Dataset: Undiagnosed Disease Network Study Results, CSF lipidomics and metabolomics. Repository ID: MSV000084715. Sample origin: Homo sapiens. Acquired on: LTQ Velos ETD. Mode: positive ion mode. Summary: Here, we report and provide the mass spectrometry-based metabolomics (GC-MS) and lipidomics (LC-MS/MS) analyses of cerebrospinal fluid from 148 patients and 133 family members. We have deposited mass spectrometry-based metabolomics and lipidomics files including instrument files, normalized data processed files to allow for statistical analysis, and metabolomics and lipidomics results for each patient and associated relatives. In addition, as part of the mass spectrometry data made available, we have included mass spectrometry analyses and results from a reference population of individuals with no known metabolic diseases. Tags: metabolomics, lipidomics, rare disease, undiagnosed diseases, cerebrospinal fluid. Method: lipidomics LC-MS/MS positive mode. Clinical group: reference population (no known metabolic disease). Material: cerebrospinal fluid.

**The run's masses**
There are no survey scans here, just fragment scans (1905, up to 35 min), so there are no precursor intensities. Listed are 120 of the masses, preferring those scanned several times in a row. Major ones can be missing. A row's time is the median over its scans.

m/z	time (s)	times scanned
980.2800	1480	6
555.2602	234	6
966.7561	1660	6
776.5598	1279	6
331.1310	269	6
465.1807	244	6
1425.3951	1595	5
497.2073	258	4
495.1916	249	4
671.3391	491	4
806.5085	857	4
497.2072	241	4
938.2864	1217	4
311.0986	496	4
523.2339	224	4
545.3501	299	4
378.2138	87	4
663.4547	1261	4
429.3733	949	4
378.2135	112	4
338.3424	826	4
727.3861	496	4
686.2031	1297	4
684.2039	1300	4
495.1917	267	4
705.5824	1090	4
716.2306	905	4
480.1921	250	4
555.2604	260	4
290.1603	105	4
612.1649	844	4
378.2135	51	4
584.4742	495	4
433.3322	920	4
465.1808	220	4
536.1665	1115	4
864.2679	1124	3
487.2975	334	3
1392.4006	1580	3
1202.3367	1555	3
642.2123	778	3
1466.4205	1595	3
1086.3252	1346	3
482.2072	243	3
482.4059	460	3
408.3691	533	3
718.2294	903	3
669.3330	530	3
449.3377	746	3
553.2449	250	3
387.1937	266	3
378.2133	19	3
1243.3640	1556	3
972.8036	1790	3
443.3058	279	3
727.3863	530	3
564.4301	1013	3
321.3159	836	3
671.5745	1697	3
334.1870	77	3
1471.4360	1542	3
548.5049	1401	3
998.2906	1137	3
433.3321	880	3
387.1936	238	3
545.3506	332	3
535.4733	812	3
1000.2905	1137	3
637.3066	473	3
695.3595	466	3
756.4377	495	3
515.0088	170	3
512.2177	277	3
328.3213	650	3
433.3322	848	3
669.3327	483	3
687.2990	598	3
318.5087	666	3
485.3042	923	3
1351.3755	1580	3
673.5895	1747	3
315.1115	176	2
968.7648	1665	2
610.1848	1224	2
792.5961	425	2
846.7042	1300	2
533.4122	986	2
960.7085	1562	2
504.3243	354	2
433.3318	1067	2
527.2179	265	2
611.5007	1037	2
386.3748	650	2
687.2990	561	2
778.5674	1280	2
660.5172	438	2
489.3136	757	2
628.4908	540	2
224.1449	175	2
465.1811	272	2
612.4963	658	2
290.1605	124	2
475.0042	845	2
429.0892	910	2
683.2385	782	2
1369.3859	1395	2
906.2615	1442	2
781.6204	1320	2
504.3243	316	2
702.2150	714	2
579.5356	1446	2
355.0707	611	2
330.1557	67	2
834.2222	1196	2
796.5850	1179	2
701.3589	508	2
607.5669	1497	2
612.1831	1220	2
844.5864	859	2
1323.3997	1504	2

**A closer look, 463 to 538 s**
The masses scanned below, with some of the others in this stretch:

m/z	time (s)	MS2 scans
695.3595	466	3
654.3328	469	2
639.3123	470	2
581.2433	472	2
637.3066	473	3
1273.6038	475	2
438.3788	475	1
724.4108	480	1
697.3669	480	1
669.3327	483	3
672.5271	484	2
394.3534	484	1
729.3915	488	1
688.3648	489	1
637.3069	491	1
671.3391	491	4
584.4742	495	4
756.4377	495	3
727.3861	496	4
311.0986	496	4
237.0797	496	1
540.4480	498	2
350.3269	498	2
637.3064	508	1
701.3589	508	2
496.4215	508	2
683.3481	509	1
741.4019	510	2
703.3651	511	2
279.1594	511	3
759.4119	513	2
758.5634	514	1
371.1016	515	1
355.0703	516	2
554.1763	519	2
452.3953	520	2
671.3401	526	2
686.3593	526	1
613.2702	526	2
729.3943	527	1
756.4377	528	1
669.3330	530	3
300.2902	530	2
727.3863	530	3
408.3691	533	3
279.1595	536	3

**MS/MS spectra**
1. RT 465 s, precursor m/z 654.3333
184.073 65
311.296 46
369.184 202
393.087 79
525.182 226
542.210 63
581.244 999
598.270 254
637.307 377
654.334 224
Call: Ion formula probably C33H54NO8P2+. (p = 0.58).
Fragment ions: 184.073 = C5H15NO4P+; 311.296 = C20H39O2+; 369.184 = C19H30O5P+; 393.087 = C15H23O8P2+; 525.182 = C25H35O8P2+; 542.210 = C25H38NO8P2+; 581.244 = C29H43O8P2+ loss of C4H11N; 598.270 = C29H46NO8P2+ loss of C4H8; 637.307 = C33H51O8P2+ loss of NH3; 654.334 = C33H54NO8P2+ (precursor)

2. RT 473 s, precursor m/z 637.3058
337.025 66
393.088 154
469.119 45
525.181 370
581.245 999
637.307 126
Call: Ion formula probably C33H51O8P2+. Another ion of the same compound would help confirm this. (p = 0.56).
Fragment ions: 393.088 = C15H23O8P2+; 469.119 = C21H27O8P2+; 525.181 = C25H35O8P2+; 581.245 = C29H43O8P2+ loss of C4H8; 637.307 = C33H51O8P2+ (precursor)

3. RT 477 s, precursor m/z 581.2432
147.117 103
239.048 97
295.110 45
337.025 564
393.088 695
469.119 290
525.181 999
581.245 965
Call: Precursor loses C4H8 to 525.181. Candidate ion formulas, none certain: C25H41O15+, score 0.53. If right, neutral C25H40O15, [M+H]+. If C25H41O15+: assigned ions: 525.181 C21H33O15+, 469.119 C17H25O15+, 393.088 C11H21O15+, 295.110 C22H15O+, 147.117 C11H15+.

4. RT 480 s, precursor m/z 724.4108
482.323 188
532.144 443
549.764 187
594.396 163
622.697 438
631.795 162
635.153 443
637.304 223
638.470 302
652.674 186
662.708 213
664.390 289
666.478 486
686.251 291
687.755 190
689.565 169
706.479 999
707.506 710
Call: Precursor loses C2H4O2 to 664.390.

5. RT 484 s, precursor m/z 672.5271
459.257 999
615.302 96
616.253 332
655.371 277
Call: Ion formula C34H74NO11+; adduct and structure open. A better scan would help confirm this. Much of the strong signal is not assigned to this ion.

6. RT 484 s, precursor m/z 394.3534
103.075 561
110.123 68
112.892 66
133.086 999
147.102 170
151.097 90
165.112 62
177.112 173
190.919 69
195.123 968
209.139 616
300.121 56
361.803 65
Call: C21H48NO5+; most likely C21H44O5 as [M+NH4]+. No structure assigned. (p = 0.77).
Ranked candidates for C21H44O5 [M+NH4]+: 2-[2-[2-(2-tridecoxyethoxy)ethoxy]ethoxy]ethanol, CCCCCCCCCCCCCOCCOCCOCCOCCO: 0.44; other: 0.56
Fragment ions: 103.075 = C5H11O2+; 147.102 = C7H15O3+; 151.097 = C6H15O4+; 165.112 = C7H17O4+; 195.123 = C8H19O5+; 209.139 = C9H21O5+

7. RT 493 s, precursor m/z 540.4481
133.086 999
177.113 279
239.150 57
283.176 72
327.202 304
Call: Tentatively CCCCCCCCCCCCCCOCCOCCOCCOCCOCCOCCOCCO or a related isomer (C28H58O8, [M+NH4]+). (p = 0.51). Class: Organooxygen compounds.
Fragment ions: 239.150 = C10H23O6+; 283.176 = C12H27O7+; 327.202 = C14H31O8+

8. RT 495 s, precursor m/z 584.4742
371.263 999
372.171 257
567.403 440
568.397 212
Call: Ion formula probably C30H66NO9+. A better scan would help confirm this.

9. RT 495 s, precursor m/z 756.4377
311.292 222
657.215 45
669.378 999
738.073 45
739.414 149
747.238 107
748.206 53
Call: Precursor loses NH3 to 739.414. Candidate ion formulas, none certain: C35H66NO16+, score 0.23; C48H58N3O5+, score 0.21; C41H62N3O10+, score 0.14.

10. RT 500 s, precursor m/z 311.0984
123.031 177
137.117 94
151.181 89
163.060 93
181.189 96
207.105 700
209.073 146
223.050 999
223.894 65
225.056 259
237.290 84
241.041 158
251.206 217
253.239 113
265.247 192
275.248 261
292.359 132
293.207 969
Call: Reads as siloxane background ion. A better scan would help confirm this. (p = 0.93)

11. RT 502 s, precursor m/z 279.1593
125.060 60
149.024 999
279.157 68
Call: Tentatively Dibutyl phthalate, CCCCOC(=O)c1ccccc1C(=O)OCCCC or a related isomer (C16H22O4, [M+H]+). (p = 0.51).
Fragment ions: 125.060 = C7H9O2+; 149.024 = C8H5O3+; 279.157 = C16H23O4+ (precursor)

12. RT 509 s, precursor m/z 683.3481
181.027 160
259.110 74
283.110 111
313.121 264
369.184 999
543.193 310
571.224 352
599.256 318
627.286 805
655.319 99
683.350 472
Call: Ion formula probably C35H57O9P2+. Another ion of the same compound would help confirm this. (p = 0.73).
Fragment ions: 181.027 = C5H10O5P+; 543.193 = C25H37O9P2+; 571.224 = C27H41O9P2+; 599.256 = C29H45O9P2+ loss of C6H12; 627.286 = C31H49O9P2+ loss of C4H8; 655.319 = C33H53O9P2+ loss of C2H4; 683.350 = C35H57O9P2+ (precursor)

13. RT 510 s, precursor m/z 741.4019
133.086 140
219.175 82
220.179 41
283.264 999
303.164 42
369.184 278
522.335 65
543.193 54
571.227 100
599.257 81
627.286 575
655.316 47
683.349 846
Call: Candidate ion formulas, none certain: C33H61N2O16+, score 0.09.

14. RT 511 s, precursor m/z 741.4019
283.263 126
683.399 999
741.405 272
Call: Candidate ion formulas, none certain: C45H57O9+, score 0.08.

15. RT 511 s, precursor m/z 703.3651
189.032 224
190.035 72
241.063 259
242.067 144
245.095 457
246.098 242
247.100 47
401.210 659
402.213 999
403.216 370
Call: Ion formula probably C35H59O10P2+. What was isolated is the M+2 isotope of that ion. (p = 0.68)

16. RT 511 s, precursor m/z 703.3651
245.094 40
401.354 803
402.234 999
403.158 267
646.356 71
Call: Ion formula probably C35H59O10P2+. What was isolated is the M+2 isotope of that ion. (p = 0.65)

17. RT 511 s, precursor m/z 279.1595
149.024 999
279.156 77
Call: Tentatively Dibutyl phthalate, CCCCOC(=O)c1ccccc1C(=O)OCCCC or a related isomer (C16H22O4, [M+H]+). (p = 0.52). Class: Benzene and substituted derivatives.
Fragment ions: 149.024 = C8H5O3+

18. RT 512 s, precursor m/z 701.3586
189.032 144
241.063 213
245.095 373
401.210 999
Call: Ion formula probably C35H59O10P2+. (p = 0.75).
Fragment ions: 189.032 = C7H10O4P+; 401.210 = C20H34O6P+

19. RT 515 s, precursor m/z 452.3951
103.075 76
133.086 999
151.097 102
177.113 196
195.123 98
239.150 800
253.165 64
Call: C24H54NO6+; most likely C24H50O6 as [M+NH4]+. No structure assigned. (p = 0.75).
Fragment ions: 103.075 = C5H11O2+; 151.097 = C6H15O4+; 195.123 = C8H19O5+; 239.150 = C10H23O6+; 253.165 = C11H25O6+

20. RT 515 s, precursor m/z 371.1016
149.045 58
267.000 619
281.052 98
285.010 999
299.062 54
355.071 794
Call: Reads as siloxane background ion. A better scan would help confirm this. (p = 0.93)

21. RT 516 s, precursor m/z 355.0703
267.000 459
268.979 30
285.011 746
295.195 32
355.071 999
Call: Reads as siloxane background ion. (p = 0.95)

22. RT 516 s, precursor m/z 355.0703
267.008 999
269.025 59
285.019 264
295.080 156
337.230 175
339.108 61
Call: Reads as siloxane background ion. A better scan would help confirm this. (p = 0.93)

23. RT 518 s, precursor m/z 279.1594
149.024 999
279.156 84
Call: Tentatively Dibutyl phthalate, CCCCOC(=O)c1ccccc1C(=O)OCCCC or a related isomer (C16H22O4, [M+H]+). (p = 0.52). Class: Benzene and substituted derivatives.
Fragment ions: 149.024 = C8H5O3+; 279.156 = C16H23O4+ (precursor)

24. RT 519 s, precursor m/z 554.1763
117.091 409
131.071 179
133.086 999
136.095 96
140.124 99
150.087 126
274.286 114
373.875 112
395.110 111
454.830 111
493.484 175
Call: Ion formula probably C28H32N3O5S2+. (p = 0.57).
Ranked candidates for C28H31N3O5S2 [M+H]+: CCOC(=O)c1c(NC(=O)c2ccc(S(=O)(=O)N3CCCc4ccccc43)cc2)sc2c1CCN(CC)C2: 0.27; other: 0.73
Fragment ions: 117.091 = C6H13O2+; 131.071 = C6H11O3+; 150.087 = C4H12N3O3+

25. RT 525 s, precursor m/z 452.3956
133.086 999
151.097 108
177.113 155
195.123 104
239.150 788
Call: C24H54NO6+; most likely C24H50O6 as [M+NH4]+. No structure assigned. (p = 0.75).
Fragment ions: 151.097 = C6H15O4+; 195.123 = C8H19O5+; 239.150 = C10H23O6+

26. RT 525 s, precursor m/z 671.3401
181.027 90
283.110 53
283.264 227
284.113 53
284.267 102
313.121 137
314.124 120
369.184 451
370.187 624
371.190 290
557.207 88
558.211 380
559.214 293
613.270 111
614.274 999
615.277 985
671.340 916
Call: Precursor loses C4H8 to 615.277.

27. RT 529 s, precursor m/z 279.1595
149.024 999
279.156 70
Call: Tentatively Dibutyl phthalate, CCCCOC(=O)c1ccccc1C(=O)OCCCC or a related isomer (C16H22O4, [M+H]+). (p = 0.52). Class: Benzene and substituted derivatives.
Fragment ions: 149.024 = C8H5O3+

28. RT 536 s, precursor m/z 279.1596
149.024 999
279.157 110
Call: Likely Dibutyl phthalate, CCCCOC(=O)c1ccccc1C(=O)OCCCC or a close isomer (C16H22O4, [M+H]+). (p = 0.71). Class: Benzene and substituted derivatives.
Fragment ions: 149.024 = C8H5O3+; 279.157 = C16H23O4+ (precursor)

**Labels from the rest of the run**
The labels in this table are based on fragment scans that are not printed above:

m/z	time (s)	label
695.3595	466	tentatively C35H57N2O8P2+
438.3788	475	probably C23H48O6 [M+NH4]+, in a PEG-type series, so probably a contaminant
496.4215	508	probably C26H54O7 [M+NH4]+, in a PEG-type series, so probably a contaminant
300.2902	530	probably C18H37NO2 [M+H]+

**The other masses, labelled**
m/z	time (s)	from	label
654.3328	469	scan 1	tentatively C33H54NO8P2+
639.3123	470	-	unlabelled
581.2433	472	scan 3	unlabelled
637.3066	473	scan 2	tentatively C33H51O8P2+
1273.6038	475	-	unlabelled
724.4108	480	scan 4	unlabelled
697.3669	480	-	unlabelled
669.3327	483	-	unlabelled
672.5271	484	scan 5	probably C34H74NO11+ (the spectrum may be mixed)
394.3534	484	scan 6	probably C21H44O5 [M+NH4]+, in a PEG-type series, so probably a contaminant
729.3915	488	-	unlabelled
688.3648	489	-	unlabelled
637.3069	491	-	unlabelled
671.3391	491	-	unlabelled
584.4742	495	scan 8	tentatively C30H66NO9+, in a PEG-type series, so probably a contaminant
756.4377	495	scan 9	unlabelled
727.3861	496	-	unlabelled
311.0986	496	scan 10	probably a siloxane background ion
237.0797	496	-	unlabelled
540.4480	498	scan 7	tentatively CCCCCCCCCCCCCCOCCOCCOCCOCCOCCOCCOCCO or an isomer, C28H58O8 [M+NH4]+, usually a lab contaminant
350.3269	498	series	probably an ethoxylated polymer, one of a series 44.026 Da apart in neutral mass
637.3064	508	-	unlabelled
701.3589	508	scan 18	tentatively C35H59O10P2+
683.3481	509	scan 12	tentatively C35H57O9P2+
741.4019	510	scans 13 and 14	unlabelled
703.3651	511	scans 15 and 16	perhaps an isotope peak of C35H59O10P2+
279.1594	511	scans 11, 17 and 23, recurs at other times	tentatively Dibutyl phthalate or an isomer, C16H22O4 [M+H]+, usually a lab contaminant (perhaps background, or a peak's tail)
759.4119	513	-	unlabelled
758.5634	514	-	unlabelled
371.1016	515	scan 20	probably a siloxane background ion
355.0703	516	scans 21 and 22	probably a siloxane background ion
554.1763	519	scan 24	tentatively C28H32N3O5S2+
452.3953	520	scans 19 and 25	probably C24H50O6 [M+NH4]+, in a PEG-type series, so probably a contaminant
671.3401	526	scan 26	unlabelled
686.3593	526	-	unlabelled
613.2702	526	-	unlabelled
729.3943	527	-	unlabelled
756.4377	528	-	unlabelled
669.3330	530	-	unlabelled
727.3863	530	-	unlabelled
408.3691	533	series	probably an ethoxylated polymer, one of a series 44.026 Da apart in neutral mass
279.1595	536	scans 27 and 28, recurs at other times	likely Dibutyl phthalate or an isomer, C16H22O4 [M+H]+, usually a lab contaminant (perhaps background, or a peak's tail)